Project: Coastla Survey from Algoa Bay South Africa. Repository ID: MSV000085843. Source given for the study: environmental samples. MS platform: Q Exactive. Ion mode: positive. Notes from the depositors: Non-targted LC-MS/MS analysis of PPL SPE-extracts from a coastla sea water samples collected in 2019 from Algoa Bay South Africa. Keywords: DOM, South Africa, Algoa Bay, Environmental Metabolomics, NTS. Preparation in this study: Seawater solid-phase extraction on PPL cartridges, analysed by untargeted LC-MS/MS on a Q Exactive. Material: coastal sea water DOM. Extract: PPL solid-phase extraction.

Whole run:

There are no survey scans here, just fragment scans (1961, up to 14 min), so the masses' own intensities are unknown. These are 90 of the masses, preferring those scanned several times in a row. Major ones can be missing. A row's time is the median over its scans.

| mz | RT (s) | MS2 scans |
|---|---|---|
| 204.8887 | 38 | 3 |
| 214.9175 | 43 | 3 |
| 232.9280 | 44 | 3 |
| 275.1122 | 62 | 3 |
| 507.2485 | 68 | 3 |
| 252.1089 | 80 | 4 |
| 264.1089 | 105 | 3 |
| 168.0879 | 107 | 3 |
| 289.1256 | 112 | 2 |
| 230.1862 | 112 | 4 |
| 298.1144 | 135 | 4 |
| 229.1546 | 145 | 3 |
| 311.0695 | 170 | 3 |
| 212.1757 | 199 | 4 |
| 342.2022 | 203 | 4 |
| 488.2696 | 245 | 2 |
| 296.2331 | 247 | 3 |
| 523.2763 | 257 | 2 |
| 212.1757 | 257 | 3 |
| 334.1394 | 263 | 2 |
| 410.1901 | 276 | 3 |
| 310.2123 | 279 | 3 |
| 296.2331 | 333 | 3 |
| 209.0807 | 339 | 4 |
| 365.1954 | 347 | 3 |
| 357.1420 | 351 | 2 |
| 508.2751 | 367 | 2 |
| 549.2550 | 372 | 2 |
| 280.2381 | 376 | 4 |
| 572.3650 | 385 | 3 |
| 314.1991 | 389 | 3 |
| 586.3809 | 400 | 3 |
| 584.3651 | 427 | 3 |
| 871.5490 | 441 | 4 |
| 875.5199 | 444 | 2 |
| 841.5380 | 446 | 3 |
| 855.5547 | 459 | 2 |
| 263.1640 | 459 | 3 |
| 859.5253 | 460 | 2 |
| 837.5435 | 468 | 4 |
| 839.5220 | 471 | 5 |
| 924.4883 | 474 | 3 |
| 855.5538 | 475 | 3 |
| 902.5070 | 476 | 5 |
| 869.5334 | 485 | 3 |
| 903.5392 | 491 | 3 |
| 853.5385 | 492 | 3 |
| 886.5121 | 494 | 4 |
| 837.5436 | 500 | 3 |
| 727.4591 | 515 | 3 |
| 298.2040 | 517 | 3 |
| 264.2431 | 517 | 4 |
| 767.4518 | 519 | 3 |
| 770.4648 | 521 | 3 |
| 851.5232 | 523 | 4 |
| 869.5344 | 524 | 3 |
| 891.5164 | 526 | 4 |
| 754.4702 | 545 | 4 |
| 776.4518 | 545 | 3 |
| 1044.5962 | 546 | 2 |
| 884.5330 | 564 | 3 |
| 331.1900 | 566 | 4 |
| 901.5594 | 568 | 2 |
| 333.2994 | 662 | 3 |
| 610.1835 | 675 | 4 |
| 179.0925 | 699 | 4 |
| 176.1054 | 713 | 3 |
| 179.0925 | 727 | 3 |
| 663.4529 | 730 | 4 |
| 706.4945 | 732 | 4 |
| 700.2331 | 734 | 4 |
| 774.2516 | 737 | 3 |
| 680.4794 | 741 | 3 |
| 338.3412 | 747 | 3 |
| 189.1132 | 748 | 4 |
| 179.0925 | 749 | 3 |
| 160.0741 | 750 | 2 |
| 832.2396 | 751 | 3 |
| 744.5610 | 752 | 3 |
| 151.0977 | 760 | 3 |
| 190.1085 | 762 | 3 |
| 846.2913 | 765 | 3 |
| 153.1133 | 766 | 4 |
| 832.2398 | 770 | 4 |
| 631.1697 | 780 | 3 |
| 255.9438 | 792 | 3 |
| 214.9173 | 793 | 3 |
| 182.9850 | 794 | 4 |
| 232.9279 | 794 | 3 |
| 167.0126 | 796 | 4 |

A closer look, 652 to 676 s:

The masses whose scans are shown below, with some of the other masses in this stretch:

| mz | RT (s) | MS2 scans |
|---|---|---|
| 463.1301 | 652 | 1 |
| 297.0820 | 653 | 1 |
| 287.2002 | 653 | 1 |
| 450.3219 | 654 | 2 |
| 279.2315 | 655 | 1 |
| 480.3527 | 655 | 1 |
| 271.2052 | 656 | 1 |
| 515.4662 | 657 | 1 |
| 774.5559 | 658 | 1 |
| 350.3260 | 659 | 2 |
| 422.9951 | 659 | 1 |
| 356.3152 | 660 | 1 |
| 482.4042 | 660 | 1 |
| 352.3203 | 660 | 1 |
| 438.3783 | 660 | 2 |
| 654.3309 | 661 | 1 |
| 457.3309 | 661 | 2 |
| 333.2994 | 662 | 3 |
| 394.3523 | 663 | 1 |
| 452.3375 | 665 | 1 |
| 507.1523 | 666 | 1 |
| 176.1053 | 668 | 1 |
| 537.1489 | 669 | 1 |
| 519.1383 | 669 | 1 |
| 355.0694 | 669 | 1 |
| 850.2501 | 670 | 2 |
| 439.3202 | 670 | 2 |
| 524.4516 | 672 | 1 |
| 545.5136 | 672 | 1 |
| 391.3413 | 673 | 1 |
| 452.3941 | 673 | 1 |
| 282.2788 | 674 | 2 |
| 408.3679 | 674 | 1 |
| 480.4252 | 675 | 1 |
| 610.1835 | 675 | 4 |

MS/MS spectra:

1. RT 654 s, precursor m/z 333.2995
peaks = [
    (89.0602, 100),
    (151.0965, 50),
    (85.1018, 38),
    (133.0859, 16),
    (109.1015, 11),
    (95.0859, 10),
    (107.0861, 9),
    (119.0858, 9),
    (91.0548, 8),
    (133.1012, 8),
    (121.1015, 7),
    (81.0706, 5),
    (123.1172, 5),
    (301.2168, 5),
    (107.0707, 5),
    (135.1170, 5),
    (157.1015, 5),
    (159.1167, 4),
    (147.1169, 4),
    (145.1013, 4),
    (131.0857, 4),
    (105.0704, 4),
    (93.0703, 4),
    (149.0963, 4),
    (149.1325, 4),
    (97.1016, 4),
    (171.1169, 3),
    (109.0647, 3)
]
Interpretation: C19H41O4+; most likely C19H40O4 as [M+H]+. No structure assigned. Estimated probability 0.96.
Possible structures for C19H40O4 [M+H]+ (probability): 2-[2-(2-tridecoxyethoxy)ethoxy]ethanol, CCCCCCCCCCCCCOCCOCCOCCO: 0.51; other: 0.49
Peak formulas, by exact mass: 81.0706: C6H9+; 85.1018: C6H13+; 91.0548: C7H7+; 95.0859: C7H11+; 107.0707: C4H11O3+; 107.0861: C8H11+; 109.1015: C8H13+; 119.0858: C9H11+; 121.1015: C9H13+; 123.1172: C9H15+; 133.1012: C10H13+; 135.1170: C10H15+; 147.1169: C11H15+; 151.0965: C6H15O4+

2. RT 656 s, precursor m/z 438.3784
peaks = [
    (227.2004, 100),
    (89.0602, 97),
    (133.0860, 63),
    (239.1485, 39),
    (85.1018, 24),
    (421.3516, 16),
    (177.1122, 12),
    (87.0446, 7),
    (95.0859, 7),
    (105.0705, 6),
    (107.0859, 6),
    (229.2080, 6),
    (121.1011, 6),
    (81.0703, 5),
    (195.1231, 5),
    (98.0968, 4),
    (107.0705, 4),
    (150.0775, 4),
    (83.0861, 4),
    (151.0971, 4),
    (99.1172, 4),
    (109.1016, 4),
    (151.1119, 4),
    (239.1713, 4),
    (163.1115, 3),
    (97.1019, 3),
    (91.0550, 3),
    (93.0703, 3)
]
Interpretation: C23H52NO6+; most likely C23H48O6 as [M+NH4]+. No structure assigned. Estimated probability 0.93.
Possible structures for C23H48O6 [M+NH4]+ (probability): 2-[2-[2-[2-(2-tridecoxyethoxy)ethoxy]ethoxy]ethoxy]ethanol, CCCCCCCCCCCCCOCCOCCOCCOCCOCCO: 0.45; other: 0.55
Peak formulas, by exact mass: 81.0703: C6H9+; 83.0861: C6H11+; 85.1018: C6H13+; 87.0446: C4H7O2+; 95.0859: C7H11+; 105.0705: C8H9+; 107.0705: C4H11O3+; 107.0859: C8H11+; 121.1011: C9H13+; 195.1231: C8H19O5+; 227.2004: C14H27O2+; 239.1485: C10H23O6+

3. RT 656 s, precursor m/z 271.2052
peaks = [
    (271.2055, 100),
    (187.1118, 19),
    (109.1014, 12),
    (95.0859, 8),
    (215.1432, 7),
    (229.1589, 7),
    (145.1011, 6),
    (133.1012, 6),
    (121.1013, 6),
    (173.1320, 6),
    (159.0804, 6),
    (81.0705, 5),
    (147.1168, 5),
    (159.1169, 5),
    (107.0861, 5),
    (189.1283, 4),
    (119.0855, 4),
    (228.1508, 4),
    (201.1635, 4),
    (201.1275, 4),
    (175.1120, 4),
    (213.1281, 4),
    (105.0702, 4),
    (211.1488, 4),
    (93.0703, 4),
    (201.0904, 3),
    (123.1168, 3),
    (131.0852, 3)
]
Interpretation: The ion is C19H27O+. Estimated probability 1.00.
Peak formulas, by exact mass: 81.0705: C6H9+; 93.0703: C7H9+; 95.0859: C7H11+; 105.0702: C8H9+; 107.0861: C8H11+; 109.1014: C8H13+; 119.0855: C9H11+; 121.1013: C9H13+; 123.1168: C9H15+; 131.0852: C10H11+; 133.1012: C10H13+; 145.1011: C11H13+; 147.1168: C11H15+; 159.0804: C11H11O+; 159.1169: C12H15+; 173.1320: C13H17+ (C6H10O lost); 175.1120: C12H15O+ (C7H12 lost); 187.1118: C13H15O+ (C6H12 lost); 189.1283: C13H17O+ (C6H10 lost); 201.1275: C14H17O+ (C5H10 lost); 201.1635: C15H21+ (C4H6O lost); 211.1488: C16H19+ (C3H8O lost); 213.1281: C15H17O+ (C4H10 lost); 215.1432: C15H19O+ (C4H8 lost); 228.1508: C16H20O+•; 229.1589: C16H21O+ (C3H6 lost); 271.2055: C19H27O+ (precursor)

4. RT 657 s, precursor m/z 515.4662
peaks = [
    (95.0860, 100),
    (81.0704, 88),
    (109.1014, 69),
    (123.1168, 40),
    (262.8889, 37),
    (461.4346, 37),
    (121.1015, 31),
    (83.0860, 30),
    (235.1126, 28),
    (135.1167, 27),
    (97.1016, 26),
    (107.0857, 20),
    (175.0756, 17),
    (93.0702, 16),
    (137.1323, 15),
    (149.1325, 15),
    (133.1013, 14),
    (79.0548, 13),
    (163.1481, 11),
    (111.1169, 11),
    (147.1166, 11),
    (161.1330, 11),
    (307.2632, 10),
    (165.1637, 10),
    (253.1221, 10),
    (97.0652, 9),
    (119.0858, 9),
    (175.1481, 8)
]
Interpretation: C31H63O5+; most likely C31H62O5 as [M+H]+. No structure assigned. Estimated probability 0.94.
Possible structures for C31H62O5 [M+H]+ (probability): 2-[2,2,3,3-tetrakis(2-hydroxyethyl)cyclohenicosyl]ethanol, OCCC1CCCCCCCCCCCCCCCCCCC(CCO)(CCO)C1(CCO)CCO: 0.14; [2,2,3,3-tetrakis(hydroxymethyl)cyclohexacosyl]methanol, OCC1CCCCCCCCCCCCCCCCCCCCCCCC(CO)(CO)C1(CO)CO: 0.06; other: 0.80
Peak formulas, by exact mass: 79.0548: C6H7+; 81.0704: C6H9+; 83.0860: C6H11+; 93.0702: C7H9+; 95.0860: C7H11+; 97.0652: C6H9O+; 97.1016: C7H13+; 107.0857: C8H11+; 109.1014: C8H13+; 111.1169: C8H15+; 119.0858: C9H11+; 121.1015: C9H13+; 123.1168: C9H15+; 133.1013: C10H13+; 135.1167: C10H15+; 137.1323: C10H17+; 147.1166: C11H15+; 149.1325: C11H17+; 161.1330: C12H17+; 163.1481: C12H19+; 165.1637: C12H21+; 175.1481: C13H19+

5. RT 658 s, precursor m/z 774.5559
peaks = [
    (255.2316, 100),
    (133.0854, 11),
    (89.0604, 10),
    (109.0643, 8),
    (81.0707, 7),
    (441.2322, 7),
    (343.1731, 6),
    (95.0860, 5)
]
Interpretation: [M+NH4]+ of C38H76O14; a weak lead is CCCCCCCCCCCCCC(=O)OCCOCCOCCOCCOCCOCCOCCOCCOCCOCCOCCOCCO or something close to it. Estimated probability 0.69.
Peak formulas, by exact mass: 81.0707: C6H9+; 89.0604: C4H9O2+; 95.0860: C7H11+; 109.0643: C7H9O+; 133.0854: C6H13O3+; 255.2316: C16H31O2+

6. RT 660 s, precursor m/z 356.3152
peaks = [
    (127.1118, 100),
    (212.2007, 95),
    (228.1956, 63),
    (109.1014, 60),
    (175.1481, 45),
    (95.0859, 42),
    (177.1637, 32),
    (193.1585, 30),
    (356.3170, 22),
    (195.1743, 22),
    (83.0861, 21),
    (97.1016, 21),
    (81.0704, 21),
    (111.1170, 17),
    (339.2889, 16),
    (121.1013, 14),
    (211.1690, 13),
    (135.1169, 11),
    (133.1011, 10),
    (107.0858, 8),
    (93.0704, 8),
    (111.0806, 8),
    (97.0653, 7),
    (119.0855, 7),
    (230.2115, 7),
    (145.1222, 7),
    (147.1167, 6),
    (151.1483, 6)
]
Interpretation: The ion is C21H42NO3+. Estimated probability 0.94.
Peak formulas, by exact mass: 81.0704: C6H9+; 83.0861: C6H11+; 93.0704: C7H9+; 95.0859: C7H11+; 97.0653: C6H9O+; 97.1016: C7H13+; 107.0858: C8H11+; 109.1014: C8H13+; 111.0806: C7H11O+; 111.1170: C8H15+; 119.0855: C9H11+; 121.1013: C9H13+; 127.1118: C8H15O+; 133.1011: C10H13+; 135.1169: C10H15+; 145.1222: C8H17O2+; 147.1167: C11H15+; 151.1483: C11H19+; 175.1481: C13H19+; 177.1637: C13H21+; 193.1585: C13H21O+; 195.1743: C13H23O+; 211.1690: C13H23O2+; 212.2007: C13H26NO+; 228.1956: C13H26NO2+; 230.2115: C13H28NO2+; 356.3170: C21H42NO3+ (precursor)

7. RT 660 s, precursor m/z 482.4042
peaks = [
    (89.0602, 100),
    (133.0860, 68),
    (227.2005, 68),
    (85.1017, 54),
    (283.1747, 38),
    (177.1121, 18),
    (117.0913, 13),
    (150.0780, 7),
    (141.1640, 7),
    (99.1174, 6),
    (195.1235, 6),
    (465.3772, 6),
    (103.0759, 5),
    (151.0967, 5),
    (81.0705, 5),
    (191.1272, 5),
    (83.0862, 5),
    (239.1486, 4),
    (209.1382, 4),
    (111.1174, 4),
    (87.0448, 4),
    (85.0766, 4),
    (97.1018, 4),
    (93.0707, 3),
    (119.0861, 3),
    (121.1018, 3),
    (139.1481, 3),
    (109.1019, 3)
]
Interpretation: C25H56NO7+; most likely C25H52O7 as [M+NH4]+. No structure assigned. Estimated probability 0.94.
Peak formulas, by exact mass: 81.0705: C6H9+; 83.0862: C6H11+; 85.1017: C6H13+; 87.0448: C4H7O2+; 99.1174: C7H15+; 103.0759: C5H11O2+; 111.1174: C8H15+; 117.0913: C6H13O2+; 141.1640: C10H21+; 151.0967: C6H15O4+; 195.1235: C8H19O5+; 209.1382: C9H21O5+; 227.2005: C14H27O2+; 239.1486: C10H23O6+

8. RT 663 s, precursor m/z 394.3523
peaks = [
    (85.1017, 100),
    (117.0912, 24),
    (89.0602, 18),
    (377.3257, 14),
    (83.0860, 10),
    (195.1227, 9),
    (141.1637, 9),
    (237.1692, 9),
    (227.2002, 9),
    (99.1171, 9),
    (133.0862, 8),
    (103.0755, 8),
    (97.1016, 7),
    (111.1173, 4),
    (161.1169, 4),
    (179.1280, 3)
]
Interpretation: C21H48NO5+; most likely C21H44O5 as [M+NH4]+. No structure assigned. Estimated probability 0.98. Class: Organooxygen compounds.
Peak formulas, by exact mass: 83.0860: C6H11+; 85.1017: C6H13+; 97.1016: C7H13+; 99.1171: C7H15+; 103.0755: C5H11O2+; 111.1173: C8H15+; 117.0912: C6H13O2+; 141.1637: C10H21+; 195.1227: C8H19O5+; 377.3257: C21H45O5+ (NH3 lost)

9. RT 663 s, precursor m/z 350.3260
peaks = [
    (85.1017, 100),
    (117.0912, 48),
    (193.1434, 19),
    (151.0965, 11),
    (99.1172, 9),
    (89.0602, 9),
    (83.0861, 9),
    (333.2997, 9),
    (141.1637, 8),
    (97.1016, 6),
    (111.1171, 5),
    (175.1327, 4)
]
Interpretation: Elutes with scan 1, and the two masses fit one molecule, C19H40O4, as [M+H]+ there and [M+NH4]+ here. So this ion is probably C19H44NO4+.
Possible structures for C19H40O4 [M+NH4]+ (probability): 1-[1-(1-decoxypropan-2-yloxy)propan-2-yloxy]propan-2-ol, CCCCCCCCCCOCC(C)OCC(C)OCC(C)O: 0.10; other: 0.90
Peak formulas, by exact mass: 83.0861: C6H11+; 85.1017: C6H13+; 97.1016: C7H13+; 99.1172: C7H15+; 111.1171: C8H15+; 117.0912: C6H13O2+; 141.1637: C10H21+; 151.0965: C6H15O4+; 175.1327: C9H19O3+; 193.1434: C9H21O4+; 333.2997: C19H41O4+ (NH3 lost)

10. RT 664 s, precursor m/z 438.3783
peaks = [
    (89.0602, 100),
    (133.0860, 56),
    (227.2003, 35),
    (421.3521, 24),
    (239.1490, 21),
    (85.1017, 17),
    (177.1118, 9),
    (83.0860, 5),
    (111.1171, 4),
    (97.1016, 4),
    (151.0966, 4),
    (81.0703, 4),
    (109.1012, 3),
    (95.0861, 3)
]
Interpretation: C23H52NO6+; most likely C23H48O6 as [M+NH4]+. No structure assigned. Estimated probability 0.94.
Possible structures for C23H48O6 [M+NH4]+ (probability): 2-[2-[2-[2-(2-tridecoxyethoxy)ethoxy]ethoxy]ethoxy]ethanol, CCCCCCCCCCCCCOCCOCCOCCOCCOCCO: 0.45; other: 0.55
Peak formulas, by exact mass: 83.0860: C6H11+; 85.1017: C6H13+; 97.1016: C7H13+; 111.1171: C8H15+; 227.2003: C14H27O2+; 239.1490: C10H23O6+; 421.3521: C23H49O6+ (NH3 lost)

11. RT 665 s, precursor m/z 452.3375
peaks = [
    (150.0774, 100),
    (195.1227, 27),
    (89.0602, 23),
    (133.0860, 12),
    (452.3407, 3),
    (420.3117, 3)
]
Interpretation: Ion formula probably C27H42N5O+. Estimated probability 0.83.
Peak formulas, by exact mass: 150.0774: C6H8N5+; 452.3407: C27H42N5O+ (precursor)

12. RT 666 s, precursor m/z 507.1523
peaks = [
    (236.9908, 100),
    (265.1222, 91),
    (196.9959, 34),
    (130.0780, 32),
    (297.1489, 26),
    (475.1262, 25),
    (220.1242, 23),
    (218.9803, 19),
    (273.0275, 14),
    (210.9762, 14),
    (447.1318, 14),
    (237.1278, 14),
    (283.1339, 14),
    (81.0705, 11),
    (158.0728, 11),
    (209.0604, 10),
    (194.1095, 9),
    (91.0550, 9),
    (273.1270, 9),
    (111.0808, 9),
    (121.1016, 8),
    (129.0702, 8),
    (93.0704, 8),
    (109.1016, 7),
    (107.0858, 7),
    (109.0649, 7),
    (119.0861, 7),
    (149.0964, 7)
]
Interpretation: Reads as calcium adduct ion (CaC15H35N2O12S+). Estimated probability 0.63.

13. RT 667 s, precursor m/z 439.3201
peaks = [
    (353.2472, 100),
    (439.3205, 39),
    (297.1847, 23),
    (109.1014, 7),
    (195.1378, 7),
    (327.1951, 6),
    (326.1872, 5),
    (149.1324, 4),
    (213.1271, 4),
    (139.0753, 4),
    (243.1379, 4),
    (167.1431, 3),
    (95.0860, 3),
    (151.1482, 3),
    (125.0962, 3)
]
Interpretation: The ion is C29H43O3+. Estimated probability 0.97.
Peak formulas, by exact mass: 109.1014: C8H13+; 149.1324: C11H17+; 195.1378: C12H19O2+; 297.1847: C20H25O2+; 327.1951: C21H27O3+; 353.2472: C24H33O2+ (C5H10O lost); 439.3205: C29H43O3+ (precursor)

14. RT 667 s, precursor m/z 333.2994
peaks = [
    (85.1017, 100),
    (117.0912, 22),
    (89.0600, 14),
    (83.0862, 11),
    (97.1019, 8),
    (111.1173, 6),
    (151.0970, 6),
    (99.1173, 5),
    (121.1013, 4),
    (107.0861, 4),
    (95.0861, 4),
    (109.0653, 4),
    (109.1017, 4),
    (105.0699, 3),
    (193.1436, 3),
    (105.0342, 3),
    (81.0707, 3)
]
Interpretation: C19H41O4+; most likely C19H40O4 as [M+H]+. No structure assigned. Estimated probability 0.94.
Possible structures for C19H40O4 [M+H]+ (probability): 1-[1-(1-decoxypropan-2-yloxy)propan-2-yloxy]propan-2-ol, CCCCCCCCCCOCC(C)OCC(C)OCC(C)O: 0.26; 2-[2-(2-tridecoxyethoxy)ethoxy]ethanol, CCCCCCCCCCCCCOCCOCCOCCO: 0.11; CC(CO)OCC(C)OCC(C)OC(C)(C)C(C)CC(C)(C)C: 0.03; other: 0.60
Peak formulas, by exact mass: 83.0862: C6H11+; 85.1017: C6H13+; 97.1019: C7H13+; 99.1173: C7H15+; 107.0861: C8H11+; 111.1173: C8H15+; 117.0912: C6H13O2+; 121.1013: C9H13+; 151.0970: C6H15O4+

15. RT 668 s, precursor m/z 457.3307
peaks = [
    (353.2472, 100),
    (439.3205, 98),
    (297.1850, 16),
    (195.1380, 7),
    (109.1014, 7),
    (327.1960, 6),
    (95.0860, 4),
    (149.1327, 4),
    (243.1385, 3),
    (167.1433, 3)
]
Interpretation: The ion is C29H45O4+. Estimated probability 0.99.
Peak formulas, by exact mass: 109.1014: C8H13+; 195.1380: C12H19O2+; 297.1850: C20H25O2+; 327.1960: C21H27O3+; 353.2472: C24H33O2+; 439.3205: C29H43O3+ (H2O lost)

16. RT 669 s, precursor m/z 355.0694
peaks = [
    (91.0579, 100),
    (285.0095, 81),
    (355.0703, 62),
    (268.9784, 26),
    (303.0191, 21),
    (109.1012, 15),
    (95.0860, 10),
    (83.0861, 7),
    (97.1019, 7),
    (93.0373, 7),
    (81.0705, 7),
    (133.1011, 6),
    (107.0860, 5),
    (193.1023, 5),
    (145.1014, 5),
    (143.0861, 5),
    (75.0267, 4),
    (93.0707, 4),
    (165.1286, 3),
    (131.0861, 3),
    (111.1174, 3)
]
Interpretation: Low-mass fragments fit 145.1014 C11H13+, 133.1011 C10H13+, 109.1012 C8H13+, 107.0860 C8H11+, 97.1019 C7H13+, 95.0860 C7H11+, 83.0861 C6H11+, 81.0705 C6H9+. Formula: undetermined. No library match.

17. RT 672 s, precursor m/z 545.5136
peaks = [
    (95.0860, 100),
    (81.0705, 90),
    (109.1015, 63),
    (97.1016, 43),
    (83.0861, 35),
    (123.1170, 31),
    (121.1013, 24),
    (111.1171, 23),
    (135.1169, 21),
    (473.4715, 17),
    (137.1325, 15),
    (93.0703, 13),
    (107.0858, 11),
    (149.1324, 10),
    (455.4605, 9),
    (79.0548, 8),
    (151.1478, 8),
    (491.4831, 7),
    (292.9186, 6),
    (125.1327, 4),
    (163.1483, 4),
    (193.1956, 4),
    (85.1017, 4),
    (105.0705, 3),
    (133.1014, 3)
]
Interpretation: C33H69O5+; most likely C33H68O5 as [M+H]+. No structure assigned. Estimated probability 0.98.
Peak formulas, by exact mass: 79.0548: C6H7+; 81.0705: C6H9+; 83.0861: C6H11+; 93.0703: C7H9+; 95.0860: C7H11+; 97.1016: C7H13+; 107.0858: C8H11+; 109.1015: C8H13+; 111.1171: C8H15+; 121.1013: C9H13+; 123.1170: C9H15+; 125.1327: C9H17+; 135.1169: C10H15+; 137.1325: C10H17+; 149.1324: C11H17+; 151.1478: C11H19+; 163.1483: C12H19+; 193.1956: C14H25+; 473.4715: C33H61O+; 491.4831: C33H63O2+ (3 H2O lost)

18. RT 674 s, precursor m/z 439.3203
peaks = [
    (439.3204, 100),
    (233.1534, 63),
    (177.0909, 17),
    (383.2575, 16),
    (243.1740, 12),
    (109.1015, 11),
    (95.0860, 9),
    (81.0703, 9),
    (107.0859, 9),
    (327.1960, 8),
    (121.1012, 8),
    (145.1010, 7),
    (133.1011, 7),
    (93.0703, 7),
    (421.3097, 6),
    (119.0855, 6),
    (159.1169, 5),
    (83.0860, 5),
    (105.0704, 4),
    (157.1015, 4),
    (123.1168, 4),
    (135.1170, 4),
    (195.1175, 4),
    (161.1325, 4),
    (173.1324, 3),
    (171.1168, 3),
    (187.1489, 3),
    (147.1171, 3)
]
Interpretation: The ion is C29H43O3+. Estimated probability 1.00.
Peak formulas, by exact mass: 81.0703: C6H9+; 83.0860: C6H11+; 93.0703: C7H9+; 95.0860: C7H11+; 105.0704: C8H9+; 107.0859: C8H11+; 109.1015: C8H13+; 119.0855: C9H11+; 121.1012: C9H13+; 123.1168: C9H15+; 133.1011: C10H13+; 135.1170: C10H15+; 145.1010: C11H13+; 147.1171: C11H15+; 157.1015: C12H13+; 159.1169: C12H15+; 161.1325: C12H17+; 171.1168: C13H15+; 173.1324: C13H17+; 177.0909: C11H13O2+; 187.1489: C14H19+; 195.1175: C15H15+; 233.1534: C15H21O2+; 243.1740: C17H23O+; 327.1960: C21H27O3+; 421.3097: C29H41O2+ (H2O lost); 439.3204: C29H43O3+ (precursor)

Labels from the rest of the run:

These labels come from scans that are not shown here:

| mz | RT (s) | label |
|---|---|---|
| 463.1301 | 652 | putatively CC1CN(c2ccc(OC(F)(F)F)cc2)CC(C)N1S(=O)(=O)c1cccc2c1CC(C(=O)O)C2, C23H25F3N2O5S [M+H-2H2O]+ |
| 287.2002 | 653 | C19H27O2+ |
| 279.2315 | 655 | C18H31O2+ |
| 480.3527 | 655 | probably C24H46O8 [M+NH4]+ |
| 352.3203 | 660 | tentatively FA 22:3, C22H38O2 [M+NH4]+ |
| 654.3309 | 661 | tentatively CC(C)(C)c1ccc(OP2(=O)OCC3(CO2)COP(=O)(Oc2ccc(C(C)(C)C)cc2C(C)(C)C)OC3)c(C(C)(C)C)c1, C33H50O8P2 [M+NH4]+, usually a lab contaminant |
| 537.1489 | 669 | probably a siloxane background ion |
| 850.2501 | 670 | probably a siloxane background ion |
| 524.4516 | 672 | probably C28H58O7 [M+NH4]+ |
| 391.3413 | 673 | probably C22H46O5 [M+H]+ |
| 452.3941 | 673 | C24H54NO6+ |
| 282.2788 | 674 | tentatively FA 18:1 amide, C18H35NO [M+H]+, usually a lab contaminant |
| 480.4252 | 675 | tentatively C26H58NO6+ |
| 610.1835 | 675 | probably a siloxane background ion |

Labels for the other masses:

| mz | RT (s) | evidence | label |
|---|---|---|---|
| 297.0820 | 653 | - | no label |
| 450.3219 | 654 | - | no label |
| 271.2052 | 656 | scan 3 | C19H27O+ |
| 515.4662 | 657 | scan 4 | probably C31H62O5 [M+H]+ |
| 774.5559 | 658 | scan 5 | tentatively CCCCCCCCCCCCCC(=O)OCCOCCOCCOCCOCCOCCOCCOCCOCCOCCOCCOCCO or an isomer, C38H76O14 [M+NH4]+, usually a lab contaminant |
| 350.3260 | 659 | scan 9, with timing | probably [M+NH4]+ of the molecule that gives 333.2994 (C19H40O4) |
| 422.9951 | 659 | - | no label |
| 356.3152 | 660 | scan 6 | C21H42NO3+ |
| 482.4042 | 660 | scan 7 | probably C25H52O7 [M+NH4]+ |
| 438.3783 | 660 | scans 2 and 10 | probably C23H48O6 [M+NH4]+ |
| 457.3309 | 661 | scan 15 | C29H45O4+ |
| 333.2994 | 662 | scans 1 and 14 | probably C19H40O4 [M+H]+ |
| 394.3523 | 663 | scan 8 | probably C21H44O5 [M+NH4]+ |
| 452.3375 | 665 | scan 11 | tentatively C27H42N5O+ |
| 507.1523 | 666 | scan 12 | probably a calcium adduct ion |
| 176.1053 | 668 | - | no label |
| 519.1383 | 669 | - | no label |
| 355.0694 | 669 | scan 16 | no label |
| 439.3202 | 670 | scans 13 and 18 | C29H43O3+ |
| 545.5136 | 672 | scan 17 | probably C33H68O5 [M+H]+ |
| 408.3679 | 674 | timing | probably [M+NH4]+ of the molecule that gives 391.3413 (C22H46O5) |

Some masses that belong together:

- At 662 s, 2 masses probably come from one molecule, C19H40O4: 333.2994 [M+H]+ and 350.3260 [M+NH4]+.
- At 673 s, 2 masses probably come from one molecule, C22H46O5: 391.3413 [M+H]+ and 408.3679 [M+NH4]+.